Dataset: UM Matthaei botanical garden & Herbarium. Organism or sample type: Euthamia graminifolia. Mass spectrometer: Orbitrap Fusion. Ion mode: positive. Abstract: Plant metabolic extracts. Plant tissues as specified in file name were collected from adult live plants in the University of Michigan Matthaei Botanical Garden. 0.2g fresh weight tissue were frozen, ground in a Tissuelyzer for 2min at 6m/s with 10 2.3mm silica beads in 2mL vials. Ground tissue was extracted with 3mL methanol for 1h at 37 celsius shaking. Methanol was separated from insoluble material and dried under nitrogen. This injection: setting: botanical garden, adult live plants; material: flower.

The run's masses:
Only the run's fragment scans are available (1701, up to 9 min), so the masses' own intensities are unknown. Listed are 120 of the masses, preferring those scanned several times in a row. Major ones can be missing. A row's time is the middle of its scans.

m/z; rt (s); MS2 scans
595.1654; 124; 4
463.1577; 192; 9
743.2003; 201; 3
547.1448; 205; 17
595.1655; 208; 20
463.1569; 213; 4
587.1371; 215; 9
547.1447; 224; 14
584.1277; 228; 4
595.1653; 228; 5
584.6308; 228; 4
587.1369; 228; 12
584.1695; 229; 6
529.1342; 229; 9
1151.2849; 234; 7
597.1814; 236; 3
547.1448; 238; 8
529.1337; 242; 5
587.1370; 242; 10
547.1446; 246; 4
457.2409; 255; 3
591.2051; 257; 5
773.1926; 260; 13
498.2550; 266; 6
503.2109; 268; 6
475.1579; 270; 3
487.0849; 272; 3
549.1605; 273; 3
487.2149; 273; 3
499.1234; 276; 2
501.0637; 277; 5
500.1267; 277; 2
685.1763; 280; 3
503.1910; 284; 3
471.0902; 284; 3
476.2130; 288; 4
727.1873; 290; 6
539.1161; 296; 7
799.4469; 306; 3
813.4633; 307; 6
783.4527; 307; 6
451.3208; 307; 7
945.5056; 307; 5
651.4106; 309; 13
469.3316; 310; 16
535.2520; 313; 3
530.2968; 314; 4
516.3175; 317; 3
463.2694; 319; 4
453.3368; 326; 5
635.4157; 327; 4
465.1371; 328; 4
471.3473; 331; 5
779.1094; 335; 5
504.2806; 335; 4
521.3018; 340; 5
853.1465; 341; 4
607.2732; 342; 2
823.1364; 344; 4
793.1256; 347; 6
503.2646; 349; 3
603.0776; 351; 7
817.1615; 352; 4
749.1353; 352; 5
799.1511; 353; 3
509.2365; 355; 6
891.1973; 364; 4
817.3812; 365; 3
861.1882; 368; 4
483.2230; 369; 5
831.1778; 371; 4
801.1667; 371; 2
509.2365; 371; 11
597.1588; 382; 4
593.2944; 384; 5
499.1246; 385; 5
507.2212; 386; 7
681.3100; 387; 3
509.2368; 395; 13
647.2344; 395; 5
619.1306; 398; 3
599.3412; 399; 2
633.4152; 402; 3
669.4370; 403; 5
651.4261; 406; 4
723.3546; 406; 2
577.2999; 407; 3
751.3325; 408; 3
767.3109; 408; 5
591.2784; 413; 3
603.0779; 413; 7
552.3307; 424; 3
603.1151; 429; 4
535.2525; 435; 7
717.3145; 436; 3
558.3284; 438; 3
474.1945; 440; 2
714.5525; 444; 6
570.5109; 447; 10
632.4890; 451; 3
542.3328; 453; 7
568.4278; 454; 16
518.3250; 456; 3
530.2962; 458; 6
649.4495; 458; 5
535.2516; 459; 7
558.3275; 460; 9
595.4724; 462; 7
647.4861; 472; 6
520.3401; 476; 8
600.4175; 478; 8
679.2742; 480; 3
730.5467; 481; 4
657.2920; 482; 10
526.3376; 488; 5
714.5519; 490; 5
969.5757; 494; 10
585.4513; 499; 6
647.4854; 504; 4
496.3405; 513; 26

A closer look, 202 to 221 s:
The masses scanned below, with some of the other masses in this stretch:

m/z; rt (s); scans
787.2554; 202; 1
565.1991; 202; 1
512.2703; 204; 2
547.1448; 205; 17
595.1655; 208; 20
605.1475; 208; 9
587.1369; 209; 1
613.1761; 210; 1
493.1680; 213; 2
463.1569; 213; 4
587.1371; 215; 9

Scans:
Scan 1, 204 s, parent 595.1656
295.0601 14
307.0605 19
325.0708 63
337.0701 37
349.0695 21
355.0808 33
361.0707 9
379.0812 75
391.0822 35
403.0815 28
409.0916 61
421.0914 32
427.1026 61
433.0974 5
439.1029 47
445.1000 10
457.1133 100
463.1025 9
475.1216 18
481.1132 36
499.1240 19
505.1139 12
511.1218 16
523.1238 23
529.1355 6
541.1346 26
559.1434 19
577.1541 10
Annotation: Neutral formula C27H30O15 ([M+H]+); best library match Vicenin 2, SMILES O=c1cc(-c2ccc(O)cc2)oc2c(C3OC(CO)C(O)C(O)C3O)c(O)c(C3OC(CO)C(O)C(O)C3O)c(O)c12. Belongs to Phenylpropanoids and polyketides > Flavonoids.
Peaks:
- 295.0601 = C17H11O5+
- 307.0605 = C18H11O5+
- 325.0708 = C18H13O6+
- 337.0701 = C19H13O6+
- 355.0808 = C19H15O7+
- 427.1026 = C22H19O9+
- 433.0974 = C17H21O13+
- 457.1133 = C23H21O10+
- 463.1025 = C25H19O9+
- 481.1132 = C25H21O10+
- 499.1240 = C25H23O11+
- 505.1139 = C27H21O10+
- 523.1238 = C27H23O11+
- 541.1346 = C27H25O12+ (loss of 3 H2O)
- 559.1434 = C27H27O13+ (loss of 2 H2O)

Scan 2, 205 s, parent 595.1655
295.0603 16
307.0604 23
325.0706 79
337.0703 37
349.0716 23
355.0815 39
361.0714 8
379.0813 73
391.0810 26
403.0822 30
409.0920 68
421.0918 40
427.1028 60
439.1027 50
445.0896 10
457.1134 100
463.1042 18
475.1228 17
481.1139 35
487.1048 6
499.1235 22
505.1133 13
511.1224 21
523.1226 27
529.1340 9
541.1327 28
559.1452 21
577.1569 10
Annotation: Neutral formula C27H30O15 ([M+H]+); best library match Vicenin 2, SMILES O=c1cc(-c2ccc(O)cc2)oc2c(C3OC(CO)C(O)C(O)C3O)c(O)c(C3OC(CO)C(O)C(O)C3O)c(O)c12. Compound class: Phenylpropanoids and polyketides / Flavonoids.
Peaks:
- 295.0603 = C17H11O5+
- 307.0604 = C18H11O5+
- 325.0706 = C18H13O6+
- 337.0703 = C19H13O6+
- 355.0815 = C19H15O7+
- 427.1028 = C22H19O9+
- 457.1134 = C23H21O10+
- 463.1042 = C25H19O9+
- 481.1139 = C25H21O10+
- 499.1235 = C25H23O11+
- 505.1133 = C27H21O10+
- 511.1224 = C26H23O11+
- 523.1226 = C27H23O11+
- 541.1327 = C27H25O12+ (loss of 3 H2O)
- 559.1452 = C27H27O13+ (loss of 2 H2O)

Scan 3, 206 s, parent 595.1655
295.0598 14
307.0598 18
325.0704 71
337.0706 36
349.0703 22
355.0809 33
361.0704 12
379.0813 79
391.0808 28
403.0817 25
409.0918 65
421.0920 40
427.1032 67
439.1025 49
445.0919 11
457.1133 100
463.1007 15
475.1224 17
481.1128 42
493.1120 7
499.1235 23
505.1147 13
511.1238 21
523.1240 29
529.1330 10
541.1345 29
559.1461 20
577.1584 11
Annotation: C27H30O15, seen as [M+H]+. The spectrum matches Vicenin 2, O=c1cc(-c2ccc(O)cc2)oc2c(C3OC(CO)C(O)C(O)C3O)c(O)c(C3OC(CO)C(O)C(O)C3O)c(O)c12 (MSI level 2).
Peaks:
- 295.0598 = C17H11O5+
- 307.0598 = C18H11O5+
- 325.0704 = C18H13O6+
- 337.0706 = C19H13O6+
- 355.0809 = C19H15O7+
- 427.1032 = C22H19O9+
- 445.0919 = C25H17O8+
- 457.1133 = C23H21O10+
- 481.1128 = C25H21O10+
- 493.1120 = C26H21O10+
- 499.1235 = C25H23O11+
- 505.1147 = C27H21O10+
- 511.1238 = C26H23O11+
- 523.1240 = C27H23O11+
- 541.1345 = C27H25O12+ (loss of 3 H2O)
- 559.1461 = C27H27O13+ (loss of 2 H2O)

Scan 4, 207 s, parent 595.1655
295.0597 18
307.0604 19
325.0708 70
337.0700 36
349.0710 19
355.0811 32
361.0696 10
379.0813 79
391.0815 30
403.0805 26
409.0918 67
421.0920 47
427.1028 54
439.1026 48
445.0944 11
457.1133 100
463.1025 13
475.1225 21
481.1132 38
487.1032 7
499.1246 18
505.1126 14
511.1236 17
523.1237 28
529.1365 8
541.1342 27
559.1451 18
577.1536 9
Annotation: [M+H]+ of Vicenin 2 (C27H30O15); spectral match. O=c1cc(-c2ccc(O)cc2)oc2c(C3OC(CO)C(O)C(O)C3O)c(O)c(C3OC(CO)C(O)C(O)C3O)c(O)c12.
Peaks:
- 295.0597 = C17H11O5+
- 307.0604 = C18H11O5+
- 325.0708 = C18H13O6+
- 337.0700 = C19H13O6+
- 355.0811 = C19H15O7+
- 427.1028 = C22H19O9+
- 457.1133 = C23H21O10+
- 463.1025 = C25H19O9+
- 481.1132 = C25H21O10+
- 499.1246 = C25H23O11+
- 505.1126 = C27H21O10+
- 511.1236 = C26H23O11+
- 523.1237 = C27H23O11+
- 541.1342 = C27H25O12+ (loss of 3 H2O)
- 559.1451 = C27H27O13+ (loss of 2 H2O)

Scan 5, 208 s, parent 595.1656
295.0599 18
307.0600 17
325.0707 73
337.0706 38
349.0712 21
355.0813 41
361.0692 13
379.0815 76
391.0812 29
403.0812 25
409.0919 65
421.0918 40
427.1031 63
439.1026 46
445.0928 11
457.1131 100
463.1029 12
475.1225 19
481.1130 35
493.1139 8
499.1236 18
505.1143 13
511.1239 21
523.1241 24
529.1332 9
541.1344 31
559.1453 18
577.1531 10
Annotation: Level 2: Vicenin 2 | C27H30O15 | [M+H]+ | O=c1cc(-c2ccc(O)cc2)oc2c(C3OC(CO)C(O)C(O)C3O)c(O)c(C3OC(CO)C(O)C(O)C3O)c(O)c12.
Peaks:
- 295.0599 = C17H11O5+
- 307.0600 = C18H11O5+
- 325.0707 = C18H13O6+
- 337.0706 = C19H13O6+
- 355.0813 = C19H15O7+
- 427.1031 = C22H19O9+
- 445.0928 = C25H17O8+
- 457.1131 = C23H21O10+
- 463.1029 = C25H19O9+
- 481.1130 = C25H21O10+
- 493.1139 = C26H21O10+
- 499.1236 = C25H23O11+
- 505.1143 = C27H21O10+
- 511.1239 = C26H23O11+
- 523.1241 = C27H23O11+
- 541.1344 = C27H25O12+ (loss of 3 H2O)
- 559.1453 = C27H27O13+ (loss of 2 H2O)

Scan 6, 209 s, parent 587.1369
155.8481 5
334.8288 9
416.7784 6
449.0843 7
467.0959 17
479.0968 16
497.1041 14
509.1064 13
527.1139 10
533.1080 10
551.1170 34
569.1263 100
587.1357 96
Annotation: Ion formula C26H28NaO14+; adduct and structure open. Likely class: Flavonoids.
Peaks:
- 449.0843 = C22H18NaO9+
- 467.0959 = C22H20NaO10+
- 497.1041 = C23H22NaO11+ (loss of C3H6O3)
- 509.1064 = C24H22NaO11+ (loss of C2H6O3)
- 569.1263 = C26H26NaO13+ (loss of H2O)
- 587.1357 = C26H28NaO14+ (precursor)

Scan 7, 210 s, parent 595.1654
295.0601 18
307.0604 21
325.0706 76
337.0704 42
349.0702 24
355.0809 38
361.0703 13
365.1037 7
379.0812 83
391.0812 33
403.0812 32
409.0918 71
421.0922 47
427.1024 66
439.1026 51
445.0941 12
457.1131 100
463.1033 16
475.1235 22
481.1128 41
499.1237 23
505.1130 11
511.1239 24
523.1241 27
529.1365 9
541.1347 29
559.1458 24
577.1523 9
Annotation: Level 2: Vicenin 2 | C27H30O15 | [M+H]+ | C1(O)C(CO)OC(c2c(O)c(C3OC(CO)C(O)C(O)C3O)c(O)c3c(=O)cc(-c4ccc(O)cc4)oc23)C(O)C1O.
Peaks:
- 295.0601 = C17H11O5+
- 307.0604 = C18H11O5+
- 325.0706 = C18H13O6+
- 337.0704 = C19H13O6+
- 355.0809 = C19H15O7+
- 365.1037 = C21H17O6+
- 427.1024 = C22H19O9+
- 445.0941 = C25H17O8+
- 457.1131 = C23H21O10+
- 463.1033 = C25H19O9+
- 481.1128 = C25H21O10+
- 499.1237 = C25H23O11+
- 505.1130 = C27H21O10+
- 511.1239 = C26H23O11+
- 523.1241 = C27H23O11+
- 541.1347 = C27H25O12+ (loss of 3 H2O)
- 559.1458 = C27H27O13+ (loss of 2 H2O)

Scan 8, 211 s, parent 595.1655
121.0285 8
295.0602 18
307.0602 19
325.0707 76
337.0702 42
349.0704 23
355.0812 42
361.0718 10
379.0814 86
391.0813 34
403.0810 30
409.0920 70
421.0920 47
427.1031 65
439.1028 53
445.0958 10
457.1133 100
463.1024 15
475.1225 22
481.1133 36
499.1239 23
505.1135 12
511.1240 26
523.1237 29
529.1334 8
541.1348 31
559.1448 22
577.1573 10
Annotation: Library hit: Vicenin 2; C27H30O15; [M+H]+; O=c1cc(-c2ccc(O)cc2)oc2c(C3OC(CO)C(O)C(O)C3O)c(O)c(C3OC(CO)C(O)C(O)C3O)c(O)c12. No standard was run, so an isomer is possible.
Peaks:
- 295.0602 = C17H11O5+
- 307.0602 = C18H11O5+
- 325.0707 = C18H13O6+
- 337.0702 = C19H13O6+
- 355.0812 = C19H15O7+
- 427.1031 = C22H19O9+
- 457.1133 = C23H21O10+
- 463.1024 = C25H19O9+
- 481.1133 = C25H21O10+
- 499.1239 = C25H23O11+
- 505.1135 = C27H21O10+
- 511.1240 = C26H23O11+
- 523.1237 = C27H23O11+
- 541.1348 = C27H25O12+ (loss of 3 H2O)
- 559.1448 = C27H27O13+ (loss of 2 H2O)

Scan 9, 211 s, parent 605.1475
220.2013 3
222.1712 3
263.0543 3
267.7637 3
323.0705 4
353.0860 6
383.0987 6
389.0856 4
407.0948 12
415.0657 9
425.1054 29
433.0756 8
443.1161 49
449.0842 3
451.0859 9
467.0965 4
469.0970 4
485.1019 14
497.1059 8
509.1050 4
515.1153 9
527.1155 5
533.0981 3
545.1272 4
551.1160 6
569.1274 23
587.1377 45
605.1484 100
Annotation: Tentatively O=C(CC(=O)c1c(O)c(C2OCC(O)C(O)C2O)c(O)c(C2OC(CO)C(O)C(O)C2O)c1O)c1ccc(O)cc1 or a related isomer (C26H30O15, [M+Na]+).
Candidates for C26H30O15 [M+Na]+, with the chance of each:
- O=C(CC(=O)c1c(O)c(C2OCC(O)C(O)C2O)c(O)c(C2OC(CO)C(O)C(O)C2O)c1O)c1ccc(O)cc1: 0.37
- something else: 0.63
Peaks:
- 263.0543 = C13H11O6+
- 383.0987 = C17H19O10+
- 389.0856 = C17H18NaO9+
- 407.0948 = C17H20NaO10+
- 425.1054 = C17H22NaO11+
- 443.1161 = C17H24NaO12+
- 451.0859 = C18H20NaO12+
- 497.1059 = C23H22NaO11+
- 515.1153 = C23H24NaO12+ (loss of C3H6O3)
- 527.1155 = C24H24NaO12+ (loss of C2H6O3)
- 545.1272 = C24H26NaO13+ (loss of C2H4O2)
- 587.1377 = C26H28NaO14+ (loss of H2O)
- 605.1484 = C26H30NaO15+ (precursor)

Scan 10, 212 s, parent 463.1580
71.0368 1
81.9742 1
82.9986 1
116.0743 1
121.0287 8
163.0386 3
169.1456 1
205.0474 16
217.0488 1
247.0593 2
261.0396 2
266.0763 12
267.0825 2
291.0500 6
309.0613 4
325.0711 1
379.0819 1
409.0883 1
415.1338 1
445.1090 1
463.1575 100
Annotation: [M+Na]+ of C21H28O10; best candidate, uncertain: COc1cc(C(O)C(CO)Oc2c(OC)cc(C(O)C(O)CO)cc2OC)ccc1O.
Candidates for C21H28O10 [M+Na]+, with the chance of each:
- COc1cc(C(O)C(CO)Oc2c(OC)cc(C(O)C(O)CO)cc2OC)ccc1O: 0.53
- something else: 0.47
Peaks:
- 121.0287 = C7H5O2+
- 163.0386 = C9H7O3+
- 205.0474 = C9H10NaO4+
- 261.0396 = C13H9O6+
- 266.0763 = C11H15NaO6+•
- 291.0500 = C14H11O7+
- 309.0613 = C14H13O8+
- 325.0711 = C18H13O6+
- 463.1575 = C21H28NaO10+ (precursor)

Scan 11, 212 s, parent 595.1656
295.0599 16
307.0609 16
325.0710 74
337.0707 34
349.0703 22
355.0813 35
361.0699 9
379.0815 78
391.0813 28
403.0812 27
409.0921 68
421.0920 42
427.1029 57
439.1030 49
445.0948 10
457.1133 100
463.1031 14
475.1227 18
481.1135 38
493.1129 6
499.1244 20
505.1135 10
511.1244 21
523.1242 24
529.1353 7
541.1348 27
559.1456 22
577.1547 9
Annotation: Vicenin 2, C27H30O15, [M+H]+, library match (level 2). SMILES O=c1cc(-c2ccc(O)cc2)oc2c(C3OC(CO)C(O)C(O)C3O)c(O)c(C3OC(CO)C(O)C(O)C3O)c(O)c12. (Phenylpropanoids and polyketides > Flavonoids).
Peaks:
- 295.0599 = C17H11O5+
- 307.0609 = C18H11O5+
- 325.0710 = C18H13O6+
- 337.0707 = C19H13O6+
- 355.0813 = C19H15O7+
- 427.1029 = C22H19O9+
- 457.1133 = C23H21O10+
- 463.1031 = C25H19O9+
- 481.1135 = C25H21O10+
- 493.1129 = C26H21O10+
- 499.1244 = C25H23O11+
- 505.1135 = C27H21O10+
- 511.1244 = C26H23O11+
- 523.1242 = C27H23O11+
- 541.1348 = C27H25O12+ (loss of 3 H2O)
- 559.1456 = C27H27O13+ (loss of 2 H2O)

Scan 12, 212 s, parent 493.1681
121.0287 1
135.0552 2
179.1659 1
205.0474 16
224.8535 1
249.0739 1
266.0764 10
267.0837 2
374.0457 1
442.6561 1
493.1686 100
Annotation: Likely formula C22H30O11 ([M+Na]+, ion C22H30NaO11+).
Candidates for C22H30O11 [M+Na]+, with the chance of each:
- COc1cc(C(O)C(CO)Oc2c(OC)cc(C(O)C(O)CO)cc2OC)cc(OC)c1O (in silico): 0.18
- something else: 0.82
Peaks:
- 121.0287 = C7H5O2+
- 205.0474 = C9H10NaO4+
- 249.0739 = C11H14NaO5+
- 266.0764 = C11H15NaO6+•
- 267.0837 = C11H16NaO6+
- 493.1686 = C22H30NaO11+ (precursor)

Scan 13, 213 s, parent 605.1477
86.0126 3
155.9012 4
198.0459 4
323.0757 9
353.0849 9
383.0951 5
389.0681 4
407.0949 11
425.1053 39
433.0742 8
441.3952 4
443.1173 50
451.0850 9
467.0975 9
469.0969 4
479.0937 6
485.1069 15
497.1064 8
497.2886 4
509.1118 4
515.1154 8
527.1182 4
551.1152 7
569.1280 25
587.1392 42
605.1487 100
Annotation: Tentatively O=C(CC(=O)c1c(O)c(C2OCC(O)C(O)C2O)c(O)c(C2OC(CO)C(O)C(O)C2O)c1O)c1ccc(O)cc1 or a related isomer (C26H30O15, [M+Na]+).
Candidates for C26H30O15 [M+Na]+, with the chance of each:
- O=C(CC(=O)c1c(O)c(C2OCC(O)C(O)C2O)c(O)c(C2OC(CO)C(O)C(O)C2O)c1O)c1ccc(O)cc1: 0.37
- something else: 0.63
Peaks:
- 323.0757 = C15H15O8+
- 353.0849 = C14H18NaO9+
- 383.0951 = C15H20NaO10+
- 389.0681 = C13H18NaO12+
- 407.0949 = C17H20NaO10+
- 425.1053 = C17H22NaO11+
- 433.0742 = C18H18NaO11+
- 451.0850 = C18H20NaO12+
- 467.0975 = C24H19O10+
- 497.1064 = C23H22NaO11+
- 515.1154 = C23H24NaO12+ (loss of C3H6O3)
- 587.1392 = C26H28NaO14+ (loss of H2O)
- 605.1487 = C26H30NaO15+ (precursor)

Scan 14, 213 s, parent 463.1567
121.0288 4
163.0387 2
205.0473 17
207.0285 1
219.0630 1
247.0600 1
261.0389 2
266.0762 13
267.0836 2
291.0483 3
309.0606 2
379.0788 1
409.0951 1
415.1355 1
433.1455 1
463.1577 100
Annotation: [M+Na]+ of C21H28O10; best candidate, uncertain: COc1cc(C(O)C(CO)Oc2c(OC)cc(C(O)C(O)CO)cc2OC)ccc1O.
Candidates for C21H28O10 [M+Na]+, with the chance of each:
- COc1cc(C(O)C(CO)Oc2c(OC)cc(C(O)C(O)CO)cc2OC)ccc1O: 0.52
- something else: 0.48
Peaks:
- 121.0288 = C7H5O2+
- 163.0387 = C9H7O3+
- 205.0473 = C9H10NaO4+
- 207.0285 = C10H7O5+
- 219.0630 = C10H12NaO4+
- 247.0600 = C13H11O5+
- 261.0389 = C13H9O6+
- 266.0762 = C11H15NaO6+•
- 267.0836 = C11H16NaO6+
- 291.0483 = C12H12NaO7+
- 309.0606 = C14H13O8+
- 415.1355 = C20H24NaO8+ (loss of CH4O2)
- 463.1577 = C21H28NaO10+ (precursor)

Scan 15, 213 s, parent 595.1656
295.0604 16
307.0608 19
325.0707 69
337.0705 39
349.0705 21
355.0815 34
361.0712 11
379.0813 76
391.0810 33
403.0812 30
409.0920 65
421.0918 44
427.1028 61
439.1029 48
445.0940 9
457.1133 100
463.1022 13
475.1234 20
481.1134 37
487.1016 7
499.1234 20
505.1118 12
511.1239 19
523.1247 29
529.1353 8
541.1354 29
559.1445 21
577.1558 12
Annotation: Vicenin 2, C27H30O15, [M+H]+, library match (level 2). SMILES O=c1cc(-c2ccc(O)cc2)oc2c(C3OC(CO)C(O)C(O)C3O)c(O)c(C3OC(CO)C(O)C(O)C3O)c(O)c12 No standard was run, so an isomer is possible.
Peaks:
- 295.0604 = C17H11O5+
- 307.0608 = C18H11O5+
- 325.0707 = C18H13O6+
- 337.0705 = C19H13O6+
- 355.0815 = C19H15O7+
- 427.1028 = C22H19O9+
- 445.0940 = C25H17O8+
- 457.1133 = C23H21O10+
- 463.1022 = C25H19O9+
- 481.1134 = C25H21O10+
- 499.1234 = C25H23O11+
- 505.1118 = C27H21O10+
- 511.1239 = C26H23O11+
- 523.1247 = C27H23O11+
- 541.1354 = C27H25O12+ (loss of 3 H2O)
- 559.1445 = C27H27O13+ (loss of 2 H2O)

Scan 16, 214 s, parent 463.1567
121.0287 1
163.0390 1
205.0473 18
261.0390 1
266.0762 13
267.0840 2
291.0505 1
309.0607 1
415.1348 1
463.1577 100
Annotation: [M+Na]+ of C21H28O10; best candidate, uncertain: COc1cc(C(O)C(CO)Oc2c(OC)cc(C(O)C(O)CO)cc2OC)ccc1O.
Candidates for C21H28O10 [M+Na]+, with the chance of each:
- COc1cc(C(O)C(CO)Oc2c(OC)cc(C(O)C(O)CO)cc2OC)ccc1O: 0.60
- something else: 0.40
Peaks:
- 121.0287 = C7H5O2+
- 163.0390 = C9H7O3+
- 205.0473 = C9H10NaO4+
- 261.0390 = C13H9O6+
- 266.0762 = C11H15NaO6+•
- 267.0840 = C11H16NaO6+
- 291.0505 = C14H11O7+
- 309.0607 = C14H13O8+
- 463.1577 = C21H28NaO10+ (precursor)

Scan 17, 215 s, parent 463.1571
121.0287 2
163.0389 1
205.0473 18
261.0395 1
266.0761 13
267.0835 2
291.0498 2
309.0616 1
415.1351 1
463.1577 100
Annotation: [M+Na]+ of C21H28O10; best candidate, uncertain: COc1cc(C(O)C(CO)Oc2c(OC)cc(C(O)C(O)CO)cc2OC)ccc1O.
Candidates for C21H28O10 [M+Na]+, with the chance of each:
- COc1cc(C(O)C(CO)Oc2c(OC)cc(C(O)C(O)CO)cc2OC)ccc1O: 0.59
- something else: 0.41
Peaks:
- 121.0287 = C7H5O2+
- 163.0389 = C9H7O3+
- 205.0473 = C9H10NaO4+
- 261.0395 = C13H9O6+
- 266.0761 = C11H15NaO6+•
- 267.0835 = C11H16NaO6+
- 291.0498 = C14H11O7+
- 309.0616 = C14H13O8+
- 463.1577 = C21H28NaO10+ (precursor)

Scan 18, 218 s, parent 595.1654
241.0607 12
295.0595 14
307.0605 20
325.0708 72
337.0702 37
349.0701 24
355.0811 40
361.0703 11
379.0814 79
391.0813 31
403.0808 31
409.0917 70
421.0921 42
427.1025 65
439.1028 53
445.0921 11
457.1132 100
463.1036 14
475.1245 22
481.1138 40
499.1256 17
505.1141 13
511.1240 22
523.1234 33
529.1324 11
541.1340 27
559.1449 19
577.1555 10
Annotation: Vicenin 2, C27H30O15, [M+H]+, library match (level 2). SMILES O=c1cc(-c2ccc(O)cc2)oc2c(C3OC(CO)C(O)C(O)C3O)c(O)c(C3OC(CO)C(O)C(O)C3O)c(O)c12 Regioisomers cannot be ruled out by MS2. Belongs to Phenylpropanoids and polyketides > Flavonoids.
Peaks:
- 295.0595 = C17H11O5+
- 307.0605 = C18H11O5+
- 325.0708 = C18H13O6+
- 337.0702 = C19H13O6+
- 355.0811 = C19H15O7+
- 427.1025 = C22H19O9+
- 445.0921 = C25H17O8+
- 457.1132 = C23H21O10+
- 463.1036 = C25H19O9+
- 481.1138 = C25H21O10+
- 499.1256 = C25H23O11+
- 505.1141 = C27H21O10+
- 511.1240 = C26H23O11+
- 523.1234 = C27H23O11+
- 541.1340 = C27H25O12+ (loss of 3 H2O)
- 559.1449 = C27H27O13+ (loss of 2 H2O)

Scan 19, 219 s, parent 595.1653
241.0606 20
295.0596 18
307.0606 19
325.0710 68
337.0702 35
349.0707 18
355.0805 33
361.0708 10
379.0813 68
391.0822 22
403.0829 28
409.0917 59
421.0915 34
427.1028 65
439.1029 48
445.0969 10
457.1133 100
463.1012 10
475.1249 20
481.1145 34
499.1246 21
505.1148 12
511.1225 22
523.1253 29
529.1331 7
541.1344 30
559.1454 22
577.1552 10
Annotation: Neutral formula C27H30O15 ([M+H]+); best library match Vicenin 2, SMILES O=c1cc(-c2ccc(O)cc2)oc2c(C3OC(CO)C(O)C(O)C3O)c(O)c(C3OC(CO)C(O)C(O)C3O)c(O)c12. The isomer 5,7-dihydroxy-3-(4-hydroxyphenyl)-6,8-bis[3,4,5-trihydroxy-6-(hydroxymethyl)oxan-2-yl]chromen-4-one (O=c1c(-c2ccc(O)cc2)coc2c(C3OC(CO)C(O)C(O)C3O)c(O)c(C3OC(CO)C(O)C(O)C3O)c(O)c12) fits about as well. Class: Phenylpropanoids and polyketides > Flavonoids.
Peaks:
- 295.0596 = C17H11O5+
- 307.0606 = C18H11O5+
- 325.0710 = C18H13O6+
- 337.0702 = C19H13O6+
- 355.0805 = C19H15O7+
- 427.1028 = C22H19O9+
- 445.0969 = C18H21O13+
- 457.1133 = C23H21O10+
- 463.1012 = C25H19O9+
- 481.1145 = C25H21O10+
- 499.1246 = C25H23O11+
- 505.1148 = C27H21O10+
- 511.1225 = C26H23O11+
- 523.1253 = C27H23O11+
- 541.1344 = C27H25O12+ (loss of 3 H2O)
- 559.1454 = C27H27O13+ (loss of 2 H2O)

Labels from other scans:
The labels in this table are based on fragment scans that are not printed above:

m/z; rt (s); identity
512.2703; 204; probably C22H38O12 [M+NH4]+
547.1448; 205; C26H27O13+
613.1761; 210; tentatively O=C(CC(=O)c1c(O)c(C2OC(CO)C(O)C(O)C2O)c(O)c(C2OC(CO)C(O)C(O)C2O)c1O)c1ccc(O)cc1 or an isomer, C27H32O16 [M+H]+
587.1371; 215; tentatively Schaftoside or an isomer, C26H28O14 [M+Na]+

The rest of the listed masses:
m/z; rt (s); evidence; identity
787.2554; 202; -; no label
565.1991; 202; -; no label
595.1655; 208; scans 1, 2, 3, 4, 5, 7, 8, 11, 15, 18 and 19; putatively Vicenin 2, C27H30O15 [M+H]+
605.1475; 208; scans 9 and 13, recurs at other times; tentatively O=C(CC(=O)c1c(O)c(C2OCC(O)C(O)C2O)c(O)c(C2OC(CO)C(O)C(O)C2O)c1O)c1ccc(O)cc1 or an isomer, C26H30O15 [M+Na]+ (perhaps background, or a peak's tail)
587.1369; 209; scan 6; C26H28NaO14+
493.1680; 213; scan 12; probably C22H30O11 [M+Na]+
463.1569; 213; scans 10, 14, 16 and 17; tentatively COc1cc(C(O)C(CO)Oc2c(OC)cc(C(O)C(O)CO)cc2OC)ccc1O, C21H28O10 [M+Na]+